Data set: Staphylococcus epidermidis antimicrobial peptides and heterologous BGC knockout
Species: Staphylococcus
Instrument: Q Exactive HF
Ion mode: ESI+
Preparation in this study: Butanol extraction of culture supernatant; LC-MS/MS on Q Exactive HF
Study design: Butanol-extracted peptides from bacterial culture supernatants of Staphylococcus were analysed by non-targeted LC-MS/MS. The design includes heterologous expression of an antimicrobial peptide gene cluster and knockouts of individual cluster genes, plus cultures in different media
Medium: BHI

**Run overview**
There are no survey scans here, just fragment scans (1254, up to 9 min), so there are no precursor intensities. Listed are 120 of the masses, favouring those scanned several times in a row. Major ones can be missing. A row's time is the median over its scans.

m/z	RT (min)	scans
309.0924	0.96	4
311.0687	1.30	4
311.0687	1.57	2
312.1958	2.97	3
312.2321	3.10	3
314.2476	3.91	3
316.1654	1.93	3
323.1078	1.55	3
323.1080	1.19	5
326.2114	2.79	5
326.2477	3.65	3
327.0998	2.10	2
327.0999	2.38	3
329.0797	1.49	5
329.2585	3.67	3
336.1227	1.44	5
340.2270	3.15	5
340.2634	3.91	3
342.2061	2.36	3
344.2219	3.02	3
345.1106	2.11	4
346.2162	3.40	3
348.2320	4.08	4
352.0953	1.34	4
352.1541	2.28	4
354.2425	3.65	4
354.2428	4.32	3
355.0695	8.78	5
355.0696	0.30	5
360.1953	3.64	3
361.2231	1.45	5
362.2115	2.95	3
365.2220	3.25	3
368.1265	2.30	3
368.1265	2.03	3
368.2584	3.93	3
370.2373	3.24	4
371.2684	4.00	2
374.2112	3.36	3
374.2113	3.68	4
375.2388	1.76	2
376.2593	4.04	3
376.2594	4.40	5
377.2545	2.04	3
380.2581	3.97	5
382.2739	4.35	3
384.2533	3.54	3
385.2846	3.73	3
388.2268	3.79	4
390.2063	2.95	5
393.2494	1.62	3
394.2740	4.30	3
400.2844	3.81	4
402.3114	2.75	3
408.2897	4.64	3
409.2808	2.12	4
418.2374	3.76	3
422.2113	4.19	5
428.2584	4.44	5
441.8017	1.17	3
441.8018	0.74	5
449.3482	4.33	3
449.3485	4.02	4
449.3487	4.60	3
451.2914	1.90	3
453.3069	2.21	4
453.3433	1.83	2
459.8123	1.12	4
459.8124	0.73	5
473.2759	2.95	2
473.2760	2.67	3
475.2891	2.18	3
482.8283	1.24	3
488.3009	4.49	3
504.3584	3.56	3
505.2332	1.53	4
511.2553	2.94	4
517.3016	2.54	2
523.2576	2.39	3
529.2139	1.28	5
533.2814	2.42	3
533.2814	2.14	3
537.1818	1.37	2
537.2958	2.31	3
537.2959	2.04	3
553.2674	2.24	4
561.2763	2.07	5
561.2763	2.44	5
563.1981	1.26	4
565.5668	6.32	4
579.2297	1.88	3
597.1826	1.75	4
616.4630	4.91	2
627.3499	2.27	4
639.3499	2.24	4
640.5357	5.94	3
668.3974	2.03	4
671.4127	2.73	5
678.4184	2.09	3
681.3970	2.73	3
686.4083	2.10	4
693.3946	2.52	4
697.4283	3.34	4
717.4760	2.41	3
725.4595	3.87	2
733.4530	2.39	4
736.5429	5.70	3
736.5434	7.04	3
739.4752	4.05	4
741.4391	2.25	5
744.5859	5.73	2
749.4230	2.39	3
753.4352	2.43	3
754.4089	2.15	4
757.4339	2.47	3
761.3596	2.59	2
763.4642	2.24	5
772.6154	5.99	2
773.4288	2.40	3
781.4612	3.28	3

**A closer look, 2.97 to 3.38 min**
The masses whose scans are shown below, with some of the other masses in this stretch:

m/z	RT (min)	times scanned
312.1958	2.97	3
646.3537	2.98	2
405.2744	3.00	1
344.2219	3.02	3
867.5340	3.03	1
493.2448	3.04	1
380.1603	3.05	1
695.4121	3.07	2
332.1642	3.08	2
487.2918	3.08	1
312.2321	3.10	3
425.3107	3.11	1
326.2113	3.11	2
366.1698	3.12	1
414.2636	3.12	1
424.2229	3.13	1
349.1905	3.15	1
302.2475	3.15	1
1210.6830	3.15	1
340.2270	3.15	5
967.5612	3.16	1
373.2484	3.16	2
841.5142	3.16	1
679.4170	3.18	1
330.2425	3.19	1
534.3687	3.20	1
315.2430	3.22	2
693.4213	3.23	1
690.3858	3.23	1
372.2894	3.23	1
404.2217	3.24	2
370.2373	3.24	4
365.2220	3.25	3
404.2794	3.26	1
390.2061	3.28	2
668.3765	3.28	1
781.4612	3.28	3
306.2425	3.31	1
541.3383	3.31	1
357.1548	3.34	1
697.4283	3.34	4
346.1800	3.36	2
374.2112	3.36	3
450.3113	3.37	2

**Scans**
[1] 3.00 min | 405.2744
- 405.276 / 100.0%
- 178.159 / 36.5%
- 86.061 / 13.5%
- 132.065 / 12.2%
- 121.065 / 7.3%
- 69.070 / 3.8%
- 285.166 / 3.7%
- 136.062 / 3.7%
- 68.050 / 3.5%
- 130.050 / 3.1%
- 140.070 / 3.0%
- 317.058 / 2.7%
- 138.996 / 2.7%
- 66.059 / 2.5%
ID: Ion formula probably C23H37N2O4+.
Peak formulas, by exact mass:
  405.276: C23H37N2O4+ precursor
  178.159: C12H20N+
  140.070: C7H10NO2+
  136.062: C4H10NO4+
  132.065: C5H10NO3+
  130.050: C5H8NO3+
  121.065: C8H9O+
  86.061: C4H8NO+
  69.070: C5H9+
  68.050: C4H6N+

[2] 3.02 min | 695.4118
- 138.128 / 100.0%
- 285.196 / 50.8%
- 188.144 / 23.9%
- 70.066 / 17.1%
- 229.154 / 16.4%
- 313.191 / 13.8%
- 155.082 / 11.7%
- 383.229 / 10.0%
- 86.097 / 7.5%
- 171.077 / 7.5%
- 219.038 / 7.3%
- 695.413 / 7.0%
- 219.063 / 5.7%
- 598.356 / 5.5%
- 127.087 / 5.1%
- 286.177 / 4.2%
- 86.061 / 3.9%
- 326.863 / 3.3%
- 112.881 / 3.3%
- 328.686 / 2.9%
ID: By mass alone: 171.077 C7H11N2O3+, 155.082 C7H11N2O2+, 138.128 C9H16N+, 127.087 C6H11N2O+, 86.097 C5H12N+, 70.066 C4H8N+. Often a marker: 70.066 (proline immonium); isomers are possible. Formula: undetermined. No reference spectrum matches.

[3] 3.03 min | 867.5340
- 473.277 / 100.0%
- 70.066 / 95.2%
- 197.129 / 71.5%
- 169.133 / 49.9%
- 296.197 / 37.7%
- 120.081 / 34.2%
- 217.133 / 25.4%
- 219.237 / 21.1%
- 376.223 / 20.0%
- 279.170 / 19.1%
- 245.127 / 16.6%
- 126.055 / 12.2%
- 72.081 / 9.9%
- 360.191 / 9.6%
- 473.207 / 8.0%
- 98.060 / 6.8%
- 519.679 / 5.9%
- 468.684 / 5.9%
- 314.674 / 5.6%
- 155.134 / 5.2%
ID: Ion C45H71N8O9+, likely [M+H]+ of C45H70N8O9; structure open.
Peak formulas, by exact mass:
  296.197: C13H24N6O2+•
  245.127: C10H13N8+
  217.133: C11H15N5+•
  197.129: C10H17N2O2+
  169.133: C9H17N2O+
  126.055: C6H8NO2+
  120.081: C8H10N+
  98.060: C5H8NO+
  72.081: C4H10N+
  70.066: C4H8N+

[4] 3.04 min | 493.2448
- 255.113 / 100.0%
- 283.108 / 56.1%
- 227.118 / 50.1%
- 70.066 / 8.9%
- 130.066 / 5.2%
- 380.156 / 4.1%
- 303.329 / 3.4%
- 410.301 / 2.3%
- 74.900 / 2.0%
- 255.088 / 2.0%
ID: Ion formula C27H33N4O5+; adduct and structure open. This ion alone may not settle the call.
Peak formulas, by exact mass:
  283.108: C16H15N2O3+
  255.113: C15H15N2O2+
  227.118: C14H15N2O+
  130.066: C9H8N+
  70.066: C4H8N+

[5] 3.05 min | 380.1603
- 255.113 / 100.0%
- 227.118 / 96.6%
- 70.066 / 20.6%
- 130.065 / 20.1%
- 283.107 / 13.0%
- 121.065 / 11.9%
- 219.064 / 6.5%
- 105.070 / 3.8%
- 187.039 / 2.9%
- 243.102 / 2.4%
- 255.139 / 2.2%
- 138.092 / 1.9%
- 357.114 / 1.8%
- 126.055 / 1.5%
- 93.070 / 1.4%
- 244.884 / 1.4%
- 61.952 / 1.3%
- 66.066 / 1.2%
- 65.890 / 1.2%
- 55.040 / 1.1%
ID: Ion C21H22N3O4+, likely [M+H]+ of C21H21N3O4; structure open.
Peak formulas, by exact mass:
  255.113: C15H15N2O2+
  227.118: C14H15N2O+
  130.065: C9H8N+
  121.065: C8H9O+
  70.066: C4H8N+

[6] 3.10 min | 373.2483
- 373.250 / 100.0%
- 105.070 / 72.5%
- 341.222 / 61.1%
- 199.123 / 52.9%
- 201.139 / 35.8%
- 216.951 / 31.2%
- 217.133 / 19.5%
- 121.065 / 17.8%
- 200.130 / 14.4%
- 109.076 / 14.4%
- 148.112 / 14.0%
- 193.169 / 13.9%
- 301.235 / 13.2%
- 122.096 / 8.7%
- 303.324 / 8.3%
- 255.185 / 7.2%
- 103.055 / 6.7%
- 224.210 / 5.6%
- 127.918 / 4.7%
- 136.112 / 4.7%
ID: Ion formula probably C22H33N2O3+.
Peak formulas, by exact mass:
  373.250: C22H33N2O3+ precursor
  201.139: C13H17N2+
  200.130: C13H16N2+•
  199.123: C13H15N2+
  148.112: C10H14N+
  136.112: C9H14N+
  122.096: C8H12N+
  121.065: C8H9O+
  109.076: C6H9N2+
  105.070: C8H9+
  103.055: C8H7+

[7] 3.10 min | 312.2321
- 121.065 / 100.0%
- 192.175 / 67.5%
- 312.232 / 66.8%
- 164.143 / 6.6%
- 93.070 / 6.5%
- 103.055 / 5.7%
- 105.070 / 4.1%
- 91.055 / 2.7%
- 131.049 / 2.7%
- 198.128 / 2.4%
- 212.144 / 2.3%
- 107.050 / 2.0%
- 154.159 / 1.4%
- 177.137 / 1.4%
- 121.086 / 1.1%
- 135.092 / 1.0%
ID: Ion C21H30NO+, likely [M+H]+ of C21H29NO; structure open.
Peak formulas, by exact mass:
  312.232: C21H30NO+ precursor
  192.175: C13H22N+
  164.143: C11H18N+
  121.065: C8H9O+
  105.070: C8H9+
  103.055: C8H7+
  93.070: C7H9+

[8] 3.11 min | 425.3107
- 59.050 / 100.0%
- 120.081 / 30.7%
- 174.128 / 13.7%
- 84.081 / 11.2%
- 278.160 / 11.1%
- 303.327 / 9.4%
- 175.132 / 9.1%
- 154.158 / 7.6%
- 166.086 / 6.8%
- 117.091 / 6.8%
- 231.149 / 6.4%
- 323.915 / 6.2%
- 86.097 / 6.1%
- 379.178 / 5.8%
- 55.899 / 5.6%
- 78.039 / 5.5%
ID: By mass alone: 120.081 C8H10N+, 117.091 C6H13O2+, 86.097 C5H12N+, 84.081 C5H10N+, 59.050 C3H7O+. Often a marker: 120.081 (phenylalanine immonium); isomers are possible. Formula: undetermined. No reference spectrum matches.

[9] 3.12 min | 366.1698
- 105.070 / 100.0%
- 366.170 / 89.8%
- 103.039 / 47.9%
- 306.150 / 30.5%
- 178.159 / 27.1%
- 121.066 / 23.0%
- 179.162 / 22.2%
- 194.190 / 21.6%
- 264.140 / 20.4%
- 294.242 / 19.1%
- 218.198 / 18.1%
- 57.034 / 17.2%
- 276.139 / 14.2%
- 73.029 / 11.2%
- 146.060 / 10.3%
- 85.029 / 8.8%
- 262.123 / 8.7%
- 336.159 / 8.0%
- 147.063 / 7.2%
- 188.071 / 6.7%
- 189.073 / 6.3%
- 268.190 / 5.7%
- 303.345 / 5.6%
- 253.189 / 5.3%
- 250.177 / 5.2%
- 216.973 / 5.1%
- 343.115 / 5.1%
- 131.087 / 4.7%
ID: Ion formula probably C22H24NO4+.
Peak formulas, by exact mass:
  366.170: C22H24NO4+ precursor
  306.150: C20H20NO2+ (loss of C2H4O2)
  276.139: C19H18NO+ (loss of C3H6O3)
  264.140: C18H18NO+
  262.123: C18H16NO+
  188.071: C11H10NO2+
  146.060: C9H8NO+
  121.066: C8H9O+
  105.070: C8H9+
  103.039: C4H7O3+
  85.029: C4H5O2+
  73.029: C3H5O2+
  57.034: C3H5O+

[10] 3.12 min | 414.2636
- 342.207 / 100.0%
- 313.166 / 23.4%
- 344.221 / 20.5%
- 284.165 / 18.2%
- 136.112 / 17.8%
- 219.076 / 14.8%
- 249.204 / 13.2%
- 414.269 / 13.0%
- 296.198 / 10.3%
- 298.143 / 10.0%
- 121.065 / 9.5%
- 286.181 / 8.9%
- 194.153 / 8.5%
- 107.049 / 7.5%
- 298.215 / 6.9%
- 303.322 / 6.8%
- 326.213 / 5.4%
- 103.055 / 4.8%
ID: Ion formula probably C25H36NO4+. This ion alone may not settle the call.
Peak formulas, by exact mass:
  414.269: C25H36NO4+ precursor
  342.207: C21H28NO3+ (loss of C4H8O)
  326.213: C21H28NO2+ (loss of C4H8O2)
  296.198: C17H28O4+•
  286.181: C18H24NO2+
  284.165: C18H22NO2+
  136.112: C9H14N+
  121.065: C8H9O+
  107.049: C7H7O+
  103.055: C8H7+

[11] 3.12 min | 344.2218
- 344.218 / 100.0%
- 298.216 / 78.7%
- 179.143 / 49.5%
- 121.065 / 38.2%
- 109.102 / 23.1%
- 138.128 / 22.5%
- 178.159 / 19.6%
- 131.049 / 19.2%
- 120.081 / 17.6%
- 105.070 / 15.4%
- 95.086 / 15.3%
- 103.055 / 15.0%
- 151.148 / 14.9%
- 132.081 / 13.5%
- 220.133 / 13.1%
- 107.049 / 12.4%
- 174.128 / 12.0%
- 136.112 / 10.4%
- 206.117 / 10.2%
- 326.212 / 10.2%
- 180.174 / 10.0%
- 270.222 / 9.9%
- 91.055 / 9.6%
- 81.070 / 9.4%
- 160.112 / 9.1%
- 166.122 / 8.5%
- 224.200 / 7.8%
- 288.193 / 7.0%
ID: Losses from the precursor: H2O to 326.212, CH2O2 to 298.216, C2H2O3 to 270.222. By mass alone: 174.128 C12H16N+, 160.112 C11H14N+, 132.081 C9H10N+, 131.049 C9H7O+, 121.065 C8H9O+, 109.102 C8H13+, 107.049 C7H7O+, 105.070 C8H9+, 103.055 C8H7+, 95.086 C7H11+, 91.055 C7H7+, 81.070 C6H9+. Formula: undetermined. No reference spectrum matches.

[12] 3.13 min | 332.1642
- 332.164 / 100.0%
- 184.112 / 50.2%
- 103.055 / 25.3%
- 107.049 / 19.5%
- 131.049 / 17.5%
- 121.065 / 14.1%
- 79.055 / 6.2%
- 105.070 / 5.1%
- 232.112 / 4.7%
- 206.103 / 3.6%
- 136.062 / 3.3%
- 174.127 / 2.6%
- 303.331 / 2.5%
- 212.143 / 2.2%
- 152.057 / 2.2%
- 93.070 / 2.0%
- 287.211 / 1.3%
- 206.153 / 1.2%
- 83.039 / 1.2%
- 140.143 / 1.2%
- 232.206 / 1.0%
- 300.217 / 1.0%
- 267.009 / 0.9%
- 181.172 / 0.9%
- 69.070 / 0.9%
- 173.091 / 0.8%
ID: Ion C22H22NO2+, likely [M]+ of C22H22NO2; structure open.
Peak formulas, by exact mass:
  332.164: C22H22NO2+ precursor
  232.112: C17H14N+
  184.112: C13H14N+
  174.127: C12H16N+
  131.049: C9H7O+
  121.065: C8H9O+
  107.049: C7H7O+
  105.070: C8H9+
  103.055: C8H7+
  79.055: C6H7+

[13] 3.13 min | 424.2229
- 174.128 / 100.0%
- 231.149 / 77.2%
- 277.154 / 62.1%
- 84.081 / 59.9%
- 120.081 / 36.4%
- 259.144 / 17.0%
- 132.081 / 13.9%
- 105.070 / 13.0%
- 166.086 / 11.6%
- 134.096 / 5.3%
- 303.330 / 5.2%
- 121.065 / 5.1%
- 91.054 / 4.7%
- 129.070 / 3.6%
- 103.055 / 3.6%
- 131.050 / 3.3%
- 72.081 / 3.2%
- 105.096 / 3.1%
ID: Ion formula C24H30N3O4+; adduct and structure open. Likely class: Carboxylic acids and derivatives.
Peak formulas, by exact mass:
  259.144: C15H19N2O2+
  231.149: C14H19N2O+
  174.128: C12H16N+
  166.086: C9H12NO2+
  134.096: C9H12N+
  132.081: C9H10N+
  121.065: C8H9O+
  120.081: C8H10N+
  105.070: C8H9+
  91.054: C7H7+
  84.081: C5H10N+

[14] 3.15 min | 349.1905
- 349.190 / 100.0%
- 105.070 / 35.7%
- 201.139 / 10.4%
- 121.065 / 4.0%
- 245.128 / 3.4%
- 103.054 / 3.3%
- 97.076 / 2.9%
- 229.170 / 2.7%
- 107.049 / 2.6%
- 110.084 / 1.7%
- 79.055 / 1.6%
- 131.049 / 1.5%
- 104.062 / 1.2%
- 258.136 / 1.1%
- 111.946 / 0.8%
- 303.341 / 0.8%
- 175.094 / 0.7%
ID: Ion formula probably C22H25N2O2+.
Peak formulas, by exact mass:
  349.190: C22H25N2O2+ precursor
  229.170: C15H21N2+
  201.139: C13H17N2+
  131.049: C9H7O+
  121.065: C8H9O+
  107.049: C7H7O+
  105.070: C8H9+
  103.054: C8H7+
  97.076: C5H9N2+
  79.055: C6H7+

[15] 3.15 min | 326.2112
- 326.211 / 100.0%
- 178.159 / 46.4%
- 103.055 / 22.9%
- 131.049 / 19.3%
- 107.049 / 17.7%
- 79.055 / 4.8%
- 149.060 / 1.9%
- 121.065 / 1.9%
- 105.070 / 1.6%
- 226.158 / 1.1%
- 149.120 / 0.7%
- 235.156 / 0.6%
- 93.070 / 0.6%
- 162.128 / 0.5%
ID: Ion formula C21H28NO2+; adduct and structure open.
Peak formulas, by exact mass:
  326.211: C21H28NO2+ precursor
  178.159: C12H20N+
  149.060: C9H9O2+
  131.049: C9H7O+
  107.049: C7H7O+
  103.055: C8H7+
  79.055: C6H7+

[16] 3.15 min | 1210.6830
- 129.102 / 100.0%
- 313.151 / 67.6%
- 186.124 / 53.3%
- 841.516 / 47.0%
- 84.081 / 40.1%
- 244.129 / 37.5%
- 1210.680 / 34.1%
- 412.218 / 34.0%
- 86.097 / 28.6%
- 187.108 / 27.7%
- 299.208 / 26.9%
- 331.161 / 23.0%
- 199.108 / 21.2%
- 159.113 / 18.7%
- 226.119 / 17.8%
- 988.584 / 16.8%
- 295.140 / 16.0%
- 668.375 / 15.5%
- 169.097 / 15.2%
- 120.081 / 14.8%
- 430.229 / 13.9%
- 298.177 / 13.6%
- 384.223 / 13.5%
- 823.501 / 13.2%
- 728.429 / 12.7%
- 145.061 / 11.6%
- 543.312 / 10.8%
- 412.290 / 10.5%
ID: By mass alone: 159.113 C7H15N2O2+, 145.061 C5H9N2O3+, 129.102 C6H13N2O+, 120.081 C8H10N+, 86.097 C5H12N+, 84.081 C5H10N+. Often a marker: 86.097 (leucine or isoleucine immonium), 84.081 (lysine or pipecolate immonium); isomers are possible. Formula: undetermined. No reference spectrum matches.

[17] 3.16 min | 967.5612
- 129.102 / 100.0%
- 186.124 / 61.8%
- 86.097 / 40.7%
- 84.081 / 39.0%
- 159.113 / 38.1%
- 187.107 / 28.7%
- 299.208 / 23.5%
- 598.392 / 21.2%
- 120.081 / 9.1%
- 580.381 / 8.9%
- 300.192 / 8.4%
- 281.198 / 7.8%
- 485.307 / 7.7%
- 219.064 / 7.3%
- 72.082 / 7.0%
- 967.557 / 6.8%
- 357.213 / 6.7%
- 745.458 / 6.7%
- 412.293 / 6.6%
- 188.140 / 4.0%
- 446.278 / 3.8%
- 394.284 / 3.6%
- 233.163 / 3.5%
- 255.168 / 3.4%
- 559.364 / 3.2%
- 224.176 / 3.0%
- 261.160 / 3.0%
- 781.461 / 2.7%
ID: By mass alone: 129.102 C6H13N2O+, 120.081 C8H10N+, 86.097 C5H12N+, 84.081 C5H10N+. Often a marker: 86.097 (leucine or isoleucine immonium), 84.081 (lysine or pipecolate immonium); isomers are possible. Formula: undetermined. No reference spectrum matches.

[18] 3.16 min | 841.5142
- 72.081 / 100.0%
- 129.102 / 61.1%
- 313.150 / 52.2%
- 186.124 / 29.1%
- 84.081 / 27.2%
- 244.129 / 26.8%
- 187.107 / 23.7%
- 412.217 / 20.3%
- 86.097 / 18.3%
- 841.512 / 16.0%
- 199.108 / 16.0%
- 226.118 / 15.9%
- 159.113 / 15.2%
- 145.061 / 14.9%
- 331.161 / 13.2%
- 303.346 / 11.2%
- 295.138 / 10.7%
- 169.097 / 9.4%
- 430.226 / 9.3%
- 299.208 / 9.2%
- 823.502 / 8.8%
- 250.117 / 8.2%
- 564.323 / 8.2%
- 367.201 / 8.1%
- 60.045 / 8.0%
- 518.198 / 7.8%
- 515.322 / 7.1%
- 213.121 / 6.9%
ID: By mass alone: 159.113 C7H15N2O2+, 145.061 C5H9N2O3+, 129.102 C6H13N2O+, 86.097 C5H12N+, 84.081 C5H10N+, 72.081 C4H10N+. Often a marker: 86.097 (leucine or isoleucine immonium), 84.081 (lysine or pipecolate immonium); isomers are possible. Formula: undetermined. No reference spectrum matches.

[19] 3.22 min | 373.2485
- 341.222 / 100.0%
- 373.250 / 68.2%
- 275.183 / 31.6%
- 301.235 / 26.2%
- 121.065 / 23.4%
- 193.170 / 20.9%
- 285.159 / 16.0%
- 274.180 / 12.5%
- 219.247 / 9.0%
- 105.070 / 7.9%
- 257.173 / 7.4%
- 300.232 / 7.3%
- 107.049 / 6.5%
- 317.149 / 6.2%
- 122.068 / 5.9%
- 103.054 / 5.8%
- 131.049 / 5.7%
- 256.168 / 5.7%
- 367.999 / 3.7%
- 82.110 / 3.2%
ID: Ion C22H33N2O3+, likely [M+H]+ of C22H32N2O3; structure open. A better scan would help confirm this.
Peak formulas, by exact mass:
  373.250: C22H33N2O3+ precursor
  341.222: C21H29N2O2+ (loss of CH4O)
  300.232: C20H30NO+ (loss of C2H3NO2)
  274.180: C17H24NO2+ (loss of C5H9NO)
  193.170: C12H21N2+
  131.049: C9H7O+
  121.065: C8H9O+
  107.049: C7H7O+
  105.070: C8H9+
  103.054: C8H7+

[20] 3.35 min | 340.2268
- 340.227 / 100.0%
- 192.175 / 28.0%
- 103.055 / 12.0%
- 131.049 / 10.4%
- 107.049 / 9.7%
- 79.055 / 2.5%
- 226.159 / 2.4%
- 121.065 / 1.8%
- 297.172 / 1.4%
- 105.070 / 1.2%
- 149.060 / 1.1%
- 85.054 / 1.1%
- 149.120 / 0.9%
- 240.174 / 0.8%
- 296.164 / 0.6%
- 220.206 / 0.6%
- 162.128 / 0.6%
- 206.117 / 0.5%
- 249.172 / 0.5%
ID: Ion formula probably C22H30NO2+.
Peak formulas, by exact mass:
  340.227: C22H30NO2+ precursor
  226.159: C16H20N+
  192.175: C13H22N+
  149.060: C9H9O2+
  131.049: C9H7O+
  121.065: C8H9O+
  107.049: C7H7O+
  105.070: C8H9+
  103.055: C8H7+
  79.055: C6H7+

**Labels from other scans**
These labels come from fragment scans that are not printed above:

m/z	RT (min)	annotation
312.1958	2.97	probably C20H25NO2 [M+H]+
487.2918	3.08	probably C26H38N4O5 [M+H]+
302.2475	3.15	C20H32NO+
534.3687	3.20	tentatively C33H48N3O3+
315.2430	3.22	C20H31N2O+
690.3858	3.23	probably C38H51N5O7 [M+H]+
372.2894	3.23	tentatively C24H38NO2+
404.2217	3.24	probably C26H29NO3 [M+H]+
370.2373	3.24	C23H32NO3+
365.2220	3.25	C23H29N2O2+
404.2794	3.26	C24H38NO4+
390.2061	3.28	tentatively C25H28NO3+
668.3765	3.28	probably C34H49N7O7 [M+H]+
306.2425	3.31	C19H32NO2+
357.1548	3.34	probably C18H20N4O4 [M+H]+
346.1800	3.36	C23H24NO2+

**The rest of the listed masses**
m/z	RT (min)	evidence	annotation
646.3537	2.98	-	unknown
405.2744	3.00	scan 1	tentatively C23H37N2O4+
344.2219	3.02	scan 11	unknown
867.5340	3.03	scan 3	probably C45H70N8O9 [M+H]+
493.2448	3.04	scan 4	probably C27H33N4O5+
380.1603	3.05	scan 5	probably C21H21N3O4 [M+H]+
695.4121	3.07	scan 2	unknown
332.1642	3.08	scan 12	probably C22H22NO2 [M]+
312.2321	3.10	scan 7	probably C21H29NO [M+H]+
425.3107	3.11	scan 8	unknown
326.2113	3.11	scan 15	C21H28NO2+
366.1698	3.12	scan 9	tentatively C22H24NO4+
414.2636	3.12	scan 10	tentatively C25H36NO4+
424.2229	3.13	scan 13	C24H30N3O4+
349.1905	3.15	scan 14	tentatively C22H25N2O2+
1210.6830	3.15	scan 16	unknown
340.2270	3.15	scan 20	tentatively C22H30NO2+
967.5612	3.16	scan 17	unknown
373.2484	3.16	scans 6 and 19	probably C22H32N2O3 [M+H]+
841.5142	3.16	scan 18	unknown
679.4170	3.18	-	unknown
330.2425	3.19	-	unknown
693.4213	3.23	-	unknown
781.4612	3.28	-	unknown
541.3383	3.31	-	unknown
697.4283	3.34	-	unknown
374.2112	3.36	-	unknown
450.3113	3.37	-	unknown